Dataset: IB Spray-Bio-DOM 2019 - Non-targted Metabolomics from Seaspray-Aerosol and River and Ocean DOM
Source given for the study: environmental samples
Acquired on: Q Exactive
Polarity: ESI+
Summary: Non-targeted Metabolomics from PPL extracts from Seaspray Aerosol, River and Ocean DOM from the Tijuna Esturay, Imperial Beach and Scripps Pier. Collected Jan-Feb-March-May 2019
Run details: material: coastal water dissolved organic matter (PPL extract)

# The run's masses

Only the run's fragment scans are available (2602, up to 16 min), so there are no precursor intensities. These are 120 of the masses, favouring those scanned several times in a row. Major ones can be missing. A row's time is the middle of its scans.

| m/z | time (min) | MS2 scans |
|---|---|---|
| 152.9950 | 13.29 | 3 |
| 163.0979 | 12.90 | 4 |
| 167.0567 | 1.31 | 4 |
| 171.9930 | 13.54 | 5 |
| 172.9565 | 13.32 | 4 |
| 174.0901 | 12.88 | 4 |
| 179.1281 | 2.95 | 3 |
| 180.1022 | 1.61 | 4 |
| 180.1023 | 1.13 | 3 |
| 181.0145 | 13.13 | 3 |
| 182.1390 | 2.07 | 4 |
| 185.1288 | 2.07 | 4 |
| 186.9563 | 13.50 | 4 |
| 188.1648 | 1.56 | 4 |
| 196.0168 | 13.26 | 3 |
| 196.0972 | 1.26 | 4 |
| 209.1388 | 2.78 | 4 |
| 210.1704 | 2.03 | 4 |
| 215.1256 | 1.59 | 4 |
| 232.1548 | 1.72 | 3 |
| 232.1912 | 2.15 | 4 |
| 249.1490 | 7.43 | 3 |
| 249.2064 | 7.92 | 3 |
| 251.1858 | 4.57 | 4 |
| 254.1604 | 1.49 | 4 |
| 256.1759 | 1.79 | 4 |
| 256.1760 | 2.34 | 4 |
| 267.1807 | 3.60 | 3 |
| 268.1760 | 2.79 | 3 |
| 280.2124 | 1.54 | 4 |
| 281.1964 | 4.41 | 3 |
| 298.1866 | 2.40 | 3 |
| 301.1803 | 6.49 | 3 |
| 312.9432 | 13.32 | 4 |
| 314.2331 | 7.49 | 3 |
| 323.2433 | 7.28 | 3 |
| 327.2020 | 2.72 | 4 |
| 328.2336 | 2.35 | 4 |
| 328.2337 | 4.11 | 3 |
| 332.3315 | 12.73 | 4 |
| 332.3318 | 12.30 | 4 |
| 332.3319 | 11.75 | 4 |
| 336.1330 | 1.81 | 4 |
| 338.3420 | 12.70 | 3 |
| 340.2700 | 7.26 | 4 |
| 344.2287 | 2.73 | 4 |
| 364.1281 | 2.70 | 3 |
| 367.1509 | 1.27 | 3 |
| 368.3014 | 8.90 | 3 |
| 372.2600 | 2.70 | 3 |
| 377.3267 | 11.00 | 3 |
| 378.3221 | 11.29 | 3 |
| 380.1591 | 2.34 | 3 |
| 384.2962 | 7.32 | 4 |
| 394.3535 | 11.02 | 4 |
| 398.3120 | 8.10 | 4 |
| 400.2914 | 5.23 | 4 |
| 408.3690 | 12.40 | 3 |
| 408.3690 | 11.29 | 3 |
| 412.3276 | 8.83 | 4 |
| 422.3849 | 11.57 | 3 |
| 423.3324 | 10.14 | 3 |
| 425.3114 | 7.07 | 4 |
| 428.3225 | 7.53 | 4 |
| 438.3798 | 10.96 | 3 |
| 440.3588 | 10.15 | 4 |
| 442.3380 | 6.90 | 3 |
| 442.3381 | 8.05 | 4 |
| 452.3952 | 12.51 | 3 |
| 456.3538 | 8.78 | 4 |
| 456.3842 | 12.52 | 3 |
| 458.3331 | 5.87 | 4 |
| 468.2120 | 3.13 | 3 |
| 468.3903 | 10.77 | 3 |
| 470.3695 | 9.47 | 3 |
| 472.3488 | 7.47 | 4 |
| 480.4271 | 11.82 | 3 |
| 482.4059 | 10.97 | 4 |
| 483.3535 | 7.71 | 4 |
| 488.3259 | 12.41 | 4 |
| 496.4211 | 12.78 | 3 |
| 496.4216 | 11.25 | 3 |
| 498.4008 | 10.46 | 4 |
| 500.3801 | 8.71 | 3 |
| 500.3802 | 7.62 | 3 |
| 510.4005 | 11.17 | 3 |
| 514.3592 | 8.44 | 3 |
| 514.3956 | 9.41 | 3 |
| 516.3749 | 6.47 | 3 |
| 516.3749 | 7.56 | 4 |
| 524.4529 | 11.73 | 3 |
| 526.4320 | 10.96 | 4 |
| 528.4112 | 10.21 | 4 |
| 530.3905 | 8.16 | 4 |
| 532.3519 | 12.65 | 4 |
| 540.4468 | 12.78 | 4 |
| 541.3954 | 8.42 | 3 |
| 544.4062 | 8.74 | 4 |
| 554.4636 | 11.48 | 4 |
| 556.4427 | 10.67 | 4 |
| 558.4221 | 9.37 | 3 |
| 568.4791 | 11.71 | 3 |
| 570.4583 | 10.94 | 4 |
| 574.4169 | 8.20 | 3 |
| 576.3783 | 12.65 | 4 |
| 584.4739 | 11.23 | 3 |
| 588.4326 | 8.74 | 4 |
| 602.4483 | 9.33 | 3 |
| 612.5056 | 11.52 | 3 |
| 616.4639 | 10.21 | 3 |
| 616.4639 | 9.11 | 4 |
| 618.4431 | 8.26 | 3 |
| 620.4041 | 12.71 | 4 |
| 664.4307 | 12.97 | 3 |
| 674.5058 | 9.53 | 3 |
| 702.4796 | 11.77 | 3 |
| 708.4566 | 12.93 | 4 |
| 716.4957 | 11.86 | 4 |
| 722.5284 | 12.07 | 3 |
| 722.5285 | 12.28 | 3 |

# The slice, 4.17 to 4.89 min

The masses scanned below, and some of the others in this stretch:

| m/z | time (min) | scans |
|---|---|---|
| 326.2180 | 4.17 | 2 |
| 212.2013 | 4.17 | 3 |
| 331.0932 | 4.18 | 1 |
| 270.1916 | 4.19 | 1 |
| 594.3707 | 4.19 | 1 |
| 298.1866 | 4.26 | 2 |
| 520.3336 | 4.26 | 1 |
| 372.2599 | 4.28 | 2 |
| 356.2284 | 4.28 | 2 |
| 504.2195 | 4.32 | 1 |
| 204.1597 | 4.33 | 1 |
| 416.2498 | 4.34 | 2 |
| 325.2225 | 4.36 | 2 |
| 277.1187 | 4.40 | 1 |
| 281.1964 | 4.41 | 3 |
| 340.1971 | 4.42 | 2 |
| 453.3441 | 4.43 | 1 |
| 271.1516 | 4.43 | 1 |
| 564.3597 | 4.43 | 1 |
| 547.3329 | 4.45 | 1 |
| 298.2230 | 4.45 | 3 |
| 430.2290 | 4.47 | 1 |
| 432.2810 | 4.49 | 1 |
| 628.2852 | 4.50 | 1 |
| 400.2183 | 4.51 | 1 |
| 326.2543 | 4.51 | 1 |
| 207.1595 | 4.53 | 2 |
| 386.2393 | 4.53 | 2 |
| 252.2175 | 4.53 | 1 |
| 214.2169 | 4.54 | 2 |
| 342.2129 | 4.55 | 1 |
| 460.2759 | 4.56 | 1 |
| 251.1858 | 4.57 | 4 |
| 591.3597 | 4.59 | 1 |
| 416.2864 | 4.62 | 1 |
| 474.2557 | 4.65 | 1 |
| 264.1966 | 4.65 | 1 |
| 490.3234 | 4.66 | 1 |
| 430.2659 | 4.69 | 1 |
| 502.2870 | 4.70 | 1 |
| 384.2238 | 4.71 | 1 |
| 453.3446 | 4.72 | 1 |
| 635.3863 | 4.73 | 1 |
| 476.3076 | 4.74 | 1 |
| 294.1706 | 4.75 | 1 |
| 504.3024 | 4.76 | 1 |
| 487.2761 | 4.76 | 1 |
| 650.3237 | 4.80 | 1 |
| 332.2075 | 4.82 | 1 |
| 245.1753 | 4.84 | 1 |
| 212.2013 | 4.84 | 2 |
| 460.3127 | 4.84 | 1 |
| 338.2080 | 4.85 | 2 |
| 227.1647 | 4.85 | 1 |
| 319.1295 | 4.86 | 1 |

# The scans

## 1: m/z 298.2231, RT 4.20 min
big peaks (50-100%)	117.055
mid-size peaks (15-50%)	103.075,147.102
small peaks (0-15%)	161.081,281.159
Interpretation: Ion C13H32NO6+, likely [M+NH4]+ of C13H28O6; structure open.
Fragment ions: 161.081: C7H13O4+; 147.102: C7H15O3+; 117.055: C5H9O3+; 103.075: C5H11O2+

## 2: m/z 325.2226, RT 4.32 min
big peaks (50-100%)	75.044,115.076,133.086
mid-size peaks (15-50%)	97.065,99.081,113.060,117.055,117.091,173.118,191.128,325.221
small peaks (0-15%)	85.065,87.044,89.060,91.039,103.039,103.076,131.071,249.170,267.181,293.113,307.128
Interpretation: Ion C15H33O7+, likely [M+H]+ of C15H32O7; structure open.
Fragment ions: 325.221: C15H33O7+ precursor; 267.181: C12H27O6+ loss of C3H6O; 249.170: C12H25O5+ loss of C3H8O2; 191.128: C9H19O4+ loss of C6H14O3; 173.118: C9H17O3+; 131.071: C6H11O3+; 117.091: C6H13O2+; 117.055: C5H9O3+; 115.076: C6H11O2+; 113.060: C6H9O2+; 103.076: C5H11O2+; 103.039: C4H7O3+; 99.081: C6H11O+; 97.065: C6H9O+; 91.039: C3H7O3+; 89.060: C4H9O2+; 87.044: C4H7O2+; 85.065: C5H9O+; 75.044: C3H7O2+
Ranked candidates for C15H32O7 [M+H]+: CC(O)COCC(COCC(C)OCC(C)O)OCC(C)O: 0.12; CC(O)COC(C)COCC(O)COC(C)COC(C)CO: 0.05; none of these: 0.83

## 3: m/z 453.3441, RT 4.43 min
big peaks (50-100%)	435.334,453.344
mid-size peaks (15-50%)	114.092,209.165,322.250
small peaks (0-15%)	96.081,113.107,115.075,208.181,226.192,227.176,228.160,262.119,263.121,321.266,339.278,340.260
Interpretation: Ion formula C24H45N4O4+; adduct and structure open.
Fragment ions: 453.344: C24H45N4O4+ precursor; 435.334: C24H43N4O3+ loss of H2O; 340.260: C18H34N3O3+ loss of C6H11NO; 322.250: C18H32N3O2+ loss of C6H13NO2; 228.160: C12H22NO3+; 227.176: C12H23N2O2+; 226.192: C12H24N3O+; 209.165: C12H21N2O+; 114.092: C6H12NO+; 113.107: C6H13N2+; 96.081: C6H10N+

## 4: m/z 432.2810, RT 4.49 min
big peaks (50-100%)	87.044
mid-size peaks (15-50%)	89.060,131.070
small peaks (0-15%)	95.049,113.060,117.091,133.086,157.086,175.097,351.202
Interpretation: Likely Nonaethylene glycol, OCCOCCOCCOCCOCCOCCOCCOCCOCCO (C18H38O10, [M+NH4]+).
Fragment ions: 351.202: C16H31O8+; 175.097: C8H15O4+; 131.070: C6H11O3+; 113.060: C6H9O2+; 89.060: C4H9O2+ (piece *CCOCCO); 87.044: C4H7O2+
Ranked candidates for C18H38O10 [M+NH4]+: Nonaethylene glycol, OCCOCCOCCOCCOCCOCCOCCOCCOCCO: 0.79; none of these: 0.21

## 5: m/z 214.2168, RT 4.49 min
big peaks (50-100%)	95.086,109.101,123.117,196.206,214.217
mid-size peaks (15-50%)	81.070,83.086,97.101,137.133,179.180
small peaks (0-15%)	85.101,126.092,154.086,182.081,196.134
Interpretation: Ion C13H28NO+, likely [M+H]+ of C13H27NO; structure open.
Fragment ions: 214.217: C13H28NO+ precursor; 196.206: C13H26N+ loss of H2O; 179.180: C13H23+ loss of H2O + NH3; 137.133: C10H17+; 109.101: C8H13+; 97.101: C7H13+ loss of C6H15NO; 95.086: C7H11+; 83.086: C6H11+ loss of C7H17NO; 81.070: C6H9+

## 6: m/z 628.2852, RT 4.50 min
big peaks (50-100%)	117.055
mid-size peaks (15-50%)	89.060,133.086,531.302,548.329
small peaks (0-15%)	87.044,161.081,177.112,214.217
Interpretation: Neutral losses: SO3 to 548.329. Low-mass fragments fit 161.081 C7H13O4+, 117.055 C5H9O3+, 89.060 C4H9O2+. Often a marker: 89.060 (polyethylene glycol unit); isomers are possible.

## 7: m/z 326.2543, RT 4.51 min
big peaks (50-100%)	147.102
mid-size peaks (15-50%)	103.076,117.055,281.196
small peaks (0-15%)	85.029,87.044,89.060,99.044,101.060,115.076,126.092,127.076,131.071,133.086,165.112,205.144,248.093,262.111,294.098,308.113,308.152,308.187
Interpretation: Best ion formula, uncertain: C15H36NO6+. This spectrum alone may not be enough to confirm it.
Fragment ions: 281.196: C13H29O6+ loss of C2H7N; 165.112: C7H17O4+ loss of C8H19NO2; 147.102: C7H15O3+; 131.071: C6H11O3+; 127.076: C7H11O2+; 117.055: C5H9O3+; 115.076: C6H11O2+; 103.076: C5H11O2+; 101.060: C5H9O2+; 99.044: C5H7O2+; 89.060: C4H9O2+; 87.044: C4H7O2+; 85.029: C4H5O2+

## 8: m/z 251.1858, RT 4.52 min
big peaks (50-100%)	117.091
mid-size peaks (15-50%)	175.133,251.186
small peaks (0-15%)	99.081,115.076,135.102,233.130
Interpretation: Ion C12H27O5+, likely [M+H]+ of C12H26O5; structure open.
Fragment ions: 251.186: C12H27O5+ precursor; 175.133: C9H19O3+ loss of C3H8O2; 117.091: C6H13O2+ loss of C6H14O3; 115.076: C6H11O2+; 99.081: C6H11O+
Ranked candidates for C12H26O5 [M+H]+: CC(O)COCC(C)OC(C)COCC(C)O: 0.29; Tetrapropylene glycol, CC(O)COC(C)COC(C)COC(C)CO: 0.18; CC(O)COC(C)COCC(C)OCC(C)O: 0.17; 1-[2-[2-(2-hydroxypropoxy)propoxy]propoxy]propan-2-ol, CC(O)COCC(C)OCC(C)OCC(C)O: 0.09; 3-[3-[3-(3-hydroxypropoxy)propoxy]propoxy]propan-1-ol, OCCCOCCCOCCCOCCCO: 0.09; none of these: 0.18

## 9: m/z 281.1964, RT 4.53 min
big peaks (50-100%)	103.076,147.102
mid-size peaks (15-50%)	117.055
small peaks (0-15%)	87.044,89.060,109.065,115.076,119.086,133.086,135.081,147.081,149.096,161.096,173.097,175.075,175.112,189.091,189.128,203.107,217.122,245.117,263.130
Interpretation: This mass peaks at the same time as that of scan 1, and the two masses fit one molecule, C13H28O6, as [M+NH4]+ there and [M+H]+ here. The ion is then C13H29O6+.
Fragment ions: 149.096: C10H13O+; 147.102: C7H15O3+ loss of C6H14O3; 147.081: C10H11O+; 135.081: C9H11O+; 119.086: C9H11+; 117.055: C5H9O3+; 115.076: C6H11O2+; 109.065: C7H9O+; 103.076: C5H11O2+ loss of C8H18O4; 89.060: C4H9O2+ loss of C9H20O4; 87.044: C4H7O2+

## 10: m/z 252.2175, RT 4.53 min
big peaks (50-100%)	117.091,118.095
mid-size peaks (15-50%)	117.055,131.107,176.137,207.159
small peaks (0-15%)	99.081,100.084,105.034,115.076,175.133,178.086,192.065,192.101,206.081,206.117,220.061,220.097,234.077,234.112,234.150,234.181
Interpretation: Best ion formula, uncertain: C12H30NO4+.
Fragment ions: 207.159: C10H23O4+ loss of C2H7N; 175.133: C9H19O3+; 131.107: C7H15O2+; 117.091: C6H13O2+; 117.055: C5H9O3+; 115.076: C6H11O2+; 99.081: C6H11O+

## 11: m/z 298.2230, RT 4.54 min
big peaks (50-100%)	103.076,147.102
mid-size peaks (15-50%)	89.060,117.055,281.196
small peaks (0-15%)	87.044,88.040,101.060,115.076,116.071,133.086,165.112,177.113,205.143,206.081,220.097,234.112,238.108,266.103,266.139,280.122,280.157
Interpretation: Ion C13H32NO6+, likely [M+NH4]+ of C13H28O6; structure open.
Fragment ions: 281.196: C13H29O6+ loss of NH3; 205.143: C10H21O4+; 165.112: C7H17O4+ loss of C6H15NO2; 147.102: C7H15O3+; 117.055: C5H9O3+; 115.076: C6H11O2+; 103.076: C5H11O2+; 101.060: C5H9O2+; 89.060: C4H9O2+; 87.044: C4H7O2+

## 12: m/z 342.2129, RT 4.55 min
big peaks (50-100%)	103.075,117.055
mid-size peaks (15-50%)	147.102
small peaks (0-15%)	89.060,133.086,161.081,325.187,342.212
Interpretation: [M+NH4]+ of C14H28O8; best candidate, uncertain: COCCOCCOCCOCCOCCOCC(=O)OC.
Fragment ions: 342.212: C14H32NO8+ precursor; 325.187: C14H29O8+ loss of NH3; 161.081: C7H13O4+; 147.102: C7H15O3+ loss of C7H17NO5; 117.055: C5H9O3+; 103.075: C5H11O2+
Ranked candidates for C14H28O8 [M+NH4]+: COCCOCCOCCOCCOCCOCC(=O)OC: 0.62; none of these: 0.38

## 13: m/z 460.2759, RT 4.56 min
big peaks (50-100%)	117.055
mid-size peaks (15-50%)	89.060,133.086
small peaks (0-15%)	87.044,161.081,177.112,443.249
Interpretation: Likely COC(=O)COCCOCCOCCOCCOCCOCCOCCOCCO (C19H38O11, [M+NH4]+). Likely class: Carboxylic acids and derivatives.
Fragment ions: 443.249: C19H39O11+ loss of NH3; 177.112: C8H17O4+ (piece *CCOCCOCCOCCO); 161.081: C7H13O4+; 117.055: C5H9O3+; 89.060: C4H9O2+ (piece *CCOCCO)
Ranked candidates for C19H38O11 [M+NH4]+: COC(=O)COCCOCCOCCOCCOCCOCCOCCOCCO: 0.74; O=C(O)CCOCCOCCOCCOCCOCCOCCOCCOCCO: 0.05; none of these: 0.21

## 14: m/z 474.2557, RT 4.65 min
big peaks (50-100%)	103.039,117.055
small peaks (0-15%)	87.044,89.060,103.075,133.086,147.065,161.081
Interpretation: Likely COC(=O)COCCOCCOCCOCCOCCOCCOCCOCC(=O)O (C19H36O12, [M+NH4]+). Likely class: Carboxylic acids and derivatives.
Fragment ions: 161.081: C7H13O4+ (piece *CCOCCOCC(=O)OC); 147.065: C6H11O4+; 117.055: C5H9O3+ (piece *CCOCC(=O)OC); 103.075: C5H11O2+; 103.039: C4H7O3+; 89.060: C4H9O2+; 87.044: C4H7O2+
Ranked candidates for C19H36O12 [M+NH4]+: COC(=O)COCCOCCOCCOCCOCCOCCOCCOCC(=O)O: 0.72; none of these: 0.28

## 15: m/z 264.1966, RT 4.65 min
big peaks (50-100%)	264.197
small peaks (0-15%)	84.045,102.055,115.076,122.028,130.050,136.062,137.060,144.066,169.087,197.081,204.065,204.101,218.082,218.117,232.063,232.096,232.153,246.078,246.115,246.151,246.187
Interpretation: Ion formula C16H26NO2+; adduct and structure open. A better scan would help confirm this.

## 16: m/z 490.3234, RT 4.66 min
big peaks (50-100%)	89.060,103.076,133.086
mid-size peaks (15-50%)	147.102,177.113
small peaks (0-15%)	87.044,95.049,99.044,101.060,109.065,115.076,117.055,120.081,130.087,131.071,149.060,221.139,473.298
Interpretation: Likely COCCOCCOCCOCCOCCOCCOCCOCCOCCOCCO (C21H44O11, [M+NH4]+).
Fragment ions: 473.298: C21H45O11+ loss of NH3; 177.113: C8H17O4+; 147.102: C7H15O3+ (piece *CCOCCOCCOC); 117.055: C5H9O3+; 103.076: C5H11O2+ (piece *CCOCCOC); 101.060: C5H9O2+; 89.060: C4H9O2+; 87.044: C4H7O2+
Ranked candidates for C21H44O11 [M+NH4]+: COCCOCCOCCOCCOCCOCCOCCOCCOCCOCCO: 0.74; none of these: 0.26

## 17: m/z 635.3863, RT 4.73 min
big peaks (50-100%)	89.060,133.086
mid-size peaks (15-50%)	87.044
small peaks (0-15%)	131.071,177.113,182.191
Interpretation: Likely HO-PEG14-OH, OCCOCCOCCOCCOCCOCCOCCOCCOCCOCCOCCOCCOCCOCCO (C28H58O15, [M+H]+).
Fragment ions: 177.113: C8H17O4+ (piece *CCOCCOCCOCCO); 131.071: C6H11O3+; 89.060: C4H9O2+ (piece *CCOCCO); 87.044: C4H7O2+
Ranked candidates for C28H58O15 [M+H]+: HO-PEG14-OH, OCCOCCOCCOCCOCCOCCOCCOCCOCCOCCOCCOCCOCCOCCO: 0.83; none of these: 0.17

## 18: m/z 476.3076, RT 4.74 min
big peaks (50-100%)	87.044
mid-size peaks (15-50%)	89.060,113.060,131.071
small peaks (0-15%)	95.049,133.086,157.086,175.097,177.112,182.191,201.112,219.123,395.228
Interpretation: Likely decaethylene glycol, OCCOCCOCCOCCOCCOCCOCCOCCOCCOCCO (C20H42O11, [M+NH4]+). Likely class: Organooxygen compounds.
Fragment ions: 395.228: C18H35O9+; 219.123: C10H19O5+; 182.191: C12H24N+; 175.097: C8H15O4+; 131.071: C6H11O3+; 113.060: C6H9O2+; 95.049: C6H7O+; 89.060: C4H9O2+ (piece *CCOCCO); 87.044: C4H7O2+
Ranked candidates for C20H42O11 [M+NH4]+: decaethylene glycol, OCCOCCOCCOCCOCCOCCOCCOCCOCCOCCO: 0.73; COC(COCCOCCOCCOCCOCCOCCOCCOCCO)OC: 0.03; none of these: 0.24

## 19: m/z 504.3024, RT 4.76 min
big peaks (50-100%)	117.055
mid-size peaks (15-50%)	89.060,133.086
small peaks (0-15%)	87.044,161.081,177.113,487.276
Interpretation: Likely COC(=O)COCCOCCOCCOCCOCCOCCOCCOCCOCCO (C21H42O12, [M+NH4]+).
Fragment ions: 177.113: C8H17O4+ (piece *CCOCCOCCOCCO); 161.081: C7H13O4+; 117.055: C5H9O3+; 89.060: C4H9O2+ (piece *CCOCCO); 87.044: C4H7O2+
Ranked candidates for C21H42O12 [M+NH4]+: COC(=O)COCCOCCOCCOCCOCCOCCOCCOCCOCCO: 0.78; none of these: 0.22

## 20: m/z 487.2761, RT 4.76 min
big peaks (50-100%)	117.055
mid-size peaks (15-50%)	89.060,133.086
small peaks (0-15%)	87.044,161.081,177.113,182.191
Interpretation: Appears at about the same time as scan 19, and the two masses fit one molecule, C21H42O12, as [M+NH4]+ there and [M+H]+ here. [M+H]+ of C21H42O12; best candidate, uncertain: COC(=O)COCCOCCOCCOCCOCCOCCOCCOCCOCCO. Likely class: Carboxylic acids and derivatives.
Fragment ions: 161.081: C7H13O4+; 117.055: C5H9O3+; 89.060: C4H9O2+; 87.044: C4H7O2+
Ranked candidates for C21H42O12 [M+H]+: COC(=O)COCCOCCOCCOCCOCCOCCOCCOCCOCCO: 0.63; O=C(O)CCOCCOCCOCCOCCOCCOCCOCCOCCOCCO: 0.07; none of these: 0.30

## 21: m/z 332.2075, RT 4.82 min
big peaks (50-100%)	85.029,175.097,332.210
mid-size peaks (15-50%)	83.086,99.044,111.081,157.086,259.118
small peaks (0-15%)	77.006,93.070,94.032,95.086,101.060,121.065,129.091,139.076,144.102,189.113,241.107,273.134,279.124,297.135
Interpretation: Fragments are those of a acylcarnitine. Mass fits CAR 9:1;O2, C16H29NO6, as [M+H]+. Only the carbons, unsaturation and extra oxygens of the chain are known.
Fragment ions: 332.210: C16H30NO6+ precursor; 273.134: C13H21O6+ loss of C3H9N; 259.118: C12H19O6+ loss of C4H11N; 189.113: C9H17O4+ loss of C7H13NO2; 175.097: C8H15O4+ loss of C8H15NO2; 157.086: C8H13O3+ loss of C8H17NO3; 144.102: C7H14NO2+ loss of C9H16O4; 139.076: C8H11O2+ loss of C8H19NO4; 129.091: C7H13O2+; 121.065: C8H9O+; 111.081: C7H11O+; 99.044: C5H7O2+; 95.086: C7H11+; 93.070: C7H9+; 85.029: C4H5O2+; 83.086: C6H11+

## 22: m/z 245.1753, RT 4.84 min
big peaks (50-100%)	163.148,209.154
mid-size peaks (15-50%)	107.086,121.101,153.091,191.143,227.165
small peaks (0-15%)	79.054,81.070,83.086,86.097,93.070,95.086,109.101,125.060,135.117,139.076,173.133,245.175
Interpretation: Level 3: related to the [M+H]+ ion of 3-hydroxylauric acid, CCCCCCCCCC(O)CC(=O)O, with +CO (+27.9949 Da). Ion C13H25O4+, neutral C13H24O4. The formula is firmer than the structure.
Fragment ions: 245.175: C13H25O4+ precursor; 227.165: C13H23O3+ loss of H2O; 209.154: C13H21O2+ loss of 2 H2O; 191.143: C13H19O+ loss of 3 H2O; 163.148: C12H19+; 135.117: C10H15+; 125.060: C7H9O2+; 121.101: C9H13+; 109.101: C8H13+ loss of C5H12O4; 107.086: C8H11+; 95.086: C7H11+ loss of C6H14O4; 93.070: C7H9+; 83.086: C6H11+ loss of C7H14O4; 81.070: C6H9+ loss of C7H16O4; 79.054: C6H7+

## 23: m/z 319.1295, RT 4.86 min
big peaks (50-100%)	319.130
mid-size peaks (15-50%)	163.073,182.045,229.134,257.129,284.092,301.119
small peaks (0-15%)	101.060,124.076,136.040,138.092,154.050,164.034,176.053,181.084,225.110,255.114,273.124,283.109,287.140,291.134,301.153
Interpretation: Ion formula C16H19N2O5+; adduct and structure open.
Fragment ions: 319.130: C16H19N2O5+ precursor; 301.119: C16H17N2O4+ loss of H2O; 291.134: C15H19N2O4+ loss of CO; 284.092: C16H14NO4+ loss of H2O + NH3; 283.109: C16H15N2O3+ loss of 2 H2O; 273.124: C15H17N2O3+ loss of CH2O2; 257.129: C15H17N2O2+ loss of CH2O3; 255.114: C15H15N2O2+ loss of CH2O2 + H2O; 229.134: C14H17N2O+ loss of C2H2O4; 182.045: C8H8NO4+ loss of C8H11NO; 164.034: C8H6NO3+ loss of C8H13NO2; 154.050: C7H8NO3+ loss of C9H11NO2; 138.092: C8H12NO+ loss of C8H7NO4; 136.040: C7H6NO2+ loss of C9H13NO3; 124.076: C7H10NO+ loss of C9H9NO4; 101.060: C5H9O2+

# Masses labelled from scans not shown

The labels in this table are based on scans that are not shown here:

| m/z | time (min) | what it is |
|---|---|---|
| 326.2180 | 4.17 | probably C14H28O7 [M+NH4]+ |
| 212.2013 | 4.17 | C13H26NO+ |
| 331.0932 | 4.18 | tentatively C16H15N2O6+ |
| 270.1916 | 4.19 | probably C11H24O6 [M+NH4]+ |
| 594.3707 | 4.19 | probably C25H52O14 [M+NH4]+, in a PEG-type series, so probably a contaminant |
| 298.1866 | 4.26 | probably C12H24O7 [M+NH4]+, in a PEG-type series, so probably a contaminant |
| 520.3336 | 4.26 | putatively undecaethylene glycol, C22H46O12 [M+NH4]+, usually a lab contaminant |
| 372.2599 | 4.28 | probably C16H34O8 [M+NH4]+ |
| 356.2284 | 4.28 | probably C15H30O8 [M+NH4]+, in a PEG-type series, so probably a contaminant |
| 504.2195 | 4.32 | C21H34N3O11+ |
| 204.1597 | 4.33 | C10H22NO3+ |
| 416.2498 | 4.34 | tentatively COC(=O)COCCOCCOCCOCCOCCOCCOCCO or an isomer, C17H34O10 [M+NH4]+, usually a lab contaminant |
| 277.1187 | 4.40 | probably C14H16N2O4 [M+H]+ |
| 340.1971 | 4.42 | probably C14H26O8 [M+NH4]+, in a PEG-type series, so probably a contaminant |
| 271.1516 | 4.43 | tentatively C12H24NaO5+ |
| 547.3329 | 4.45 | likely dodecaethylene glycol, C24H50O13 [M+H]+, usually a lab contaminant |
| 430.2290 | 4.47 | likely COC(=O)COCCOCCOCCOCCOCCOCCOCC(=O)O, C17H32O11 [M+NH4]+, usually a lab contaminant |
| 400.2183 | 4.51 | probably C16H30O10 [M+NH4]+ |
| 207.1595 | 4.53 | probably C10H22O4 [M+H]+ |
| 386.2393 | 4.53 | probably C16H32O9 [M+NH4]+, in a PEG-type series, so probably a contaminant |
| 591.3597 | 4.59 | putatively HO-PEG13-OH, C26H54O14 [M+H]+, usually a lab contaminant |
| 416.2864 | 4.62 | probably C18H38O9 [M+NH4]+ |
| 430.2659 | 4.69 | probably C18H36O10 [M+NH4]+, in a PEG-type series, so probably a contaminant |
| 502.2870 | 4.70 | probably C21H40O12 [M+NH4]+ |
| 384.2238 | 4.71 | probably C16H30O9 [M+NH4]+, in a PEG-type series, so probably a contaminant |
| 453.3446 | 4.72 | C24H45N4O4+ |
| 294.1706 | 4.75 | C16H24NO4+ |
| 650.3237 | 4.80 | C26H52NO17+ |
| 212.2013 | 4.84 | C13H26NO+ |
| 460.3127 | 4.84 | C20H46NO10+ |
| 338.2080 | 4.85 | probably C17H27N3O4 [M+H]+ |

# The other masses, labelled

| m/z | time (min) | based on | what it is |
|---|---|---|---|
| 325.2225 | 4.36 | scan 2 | probably C15H32O7 [M+H]+ |
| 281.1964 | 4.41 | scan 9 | probably C13H28O6 [M+H]+ |
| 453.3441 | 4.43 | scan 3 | C24H45N4O4+ |
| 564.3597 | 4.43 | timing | probably [M+NH4]+ of the molecule that gives 547.3329 (likely dodecaethylene glycol), usually a lab contaminant |
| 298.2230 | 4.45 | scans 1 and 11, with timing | probably [M+NH4]+ of the molecule that gives 281.1964 (C13H28O6) |
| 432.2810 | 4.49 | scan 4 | likely Nonaethylene glycol, C18H38O10 [M+NH4]+, usually a lab contaminant |
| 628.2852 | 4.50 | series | likely a PEG-type polymer or detergent, in a series with steps of C2H4O |
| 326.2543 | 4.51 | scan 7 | tentatively C15H36NO6+ |
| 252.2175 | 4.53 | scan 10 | tentatively C12H30NO4+ |
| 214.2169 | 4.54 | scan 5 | probably C13H27NO [M+H]+ |
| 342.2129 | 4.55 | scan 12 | tentatively COCCOCCOCCOCCOCCOCC(=O)OC, C14H28O8 [M+NH4]+, usually a lab contaminant |
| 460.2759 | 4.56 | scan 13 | likely COC(=O)COCCOCCOCCOCCOCCOCCOCCOCCO, C19H38O11 [M+NH4]+, usually a lab contaminant |
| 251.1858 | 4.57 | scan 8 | probably C12H26O5 [M+H]+ |
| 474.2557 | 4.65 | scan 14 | likely COC(=O)COCCOCCOCCOCCOCCOCCOCCOCC(=O)O, C19H36O12 [M+NH4]+, usually a lab contaminant |
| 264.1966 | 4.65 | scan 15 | probably C16H26NO2+ |
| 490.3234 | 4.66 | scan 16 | likely COCCOCCOCCOCCOCCOCCOCCOCCOCCOCCO, C21H44O11 [M+NH4]+, usually a lab contaminant |
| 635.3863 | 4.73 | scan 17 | likely HO-PEG14-OH, C28H58O15 [M+H]+, usually a lab contaminant |
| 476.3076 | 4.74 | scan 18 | likely decaethylene glycol, C20H42O11 [M+NH4]+, usually a lab contaminant |
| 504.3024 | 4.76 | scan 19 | likely COC(=O)COCCOCCOCCOCCOCCOCCOCCOCCOCCO, C21H42O12 [M+NH4]+, usually a lab contaminant |
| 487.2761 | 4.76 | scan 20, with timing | probably [M+H]+ of the molecule that gives 504.3024 (likely COC(=O)COCCOCCOCCOCCOCCOCCOCCOCCOCCO), usually a lab contaminant |
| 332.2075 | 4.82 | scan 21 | CAR 9:1;O2, C16H29NO6 [M+H]+ |
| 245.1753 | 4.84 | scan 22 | probably C13H24O4 [M+H]+ |
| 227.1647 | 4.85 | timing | probably [M+H-H2O]+ of the molecule that gives 245.1753 (C13H24O4) |
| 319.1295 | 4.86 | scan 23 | C16H19N2O5+ |

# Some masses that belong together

- At 4.41 min, 2 masses probably come from one molecule, C13H28O6: 281.1964 [M+H]+ and 298.2230 [M+NH4]+.
- At 4.45 min, 2 masses probably come from one molecule, likely dodecaethylene glycol (C24H50O13), usually a lab contaminant: 547.3329 [M+H]+ and 564.3597 [M+NH4]+.
- At 4.76 min, 2 masses probably come from one molecule, likely COC(=O)COCCOCCOCCOCCOCCOCCOCCOCCOCCO (C21H42O12), usually a lab contaminant: 504.3024 [M+NH4]+ and 487.2761 [M+H]+.
- At 4.84 min, 2 masses probably come from one molecule, C13H24O4: 245.1753 [M+H]+ and 227.1647 [M+H-H2O]+.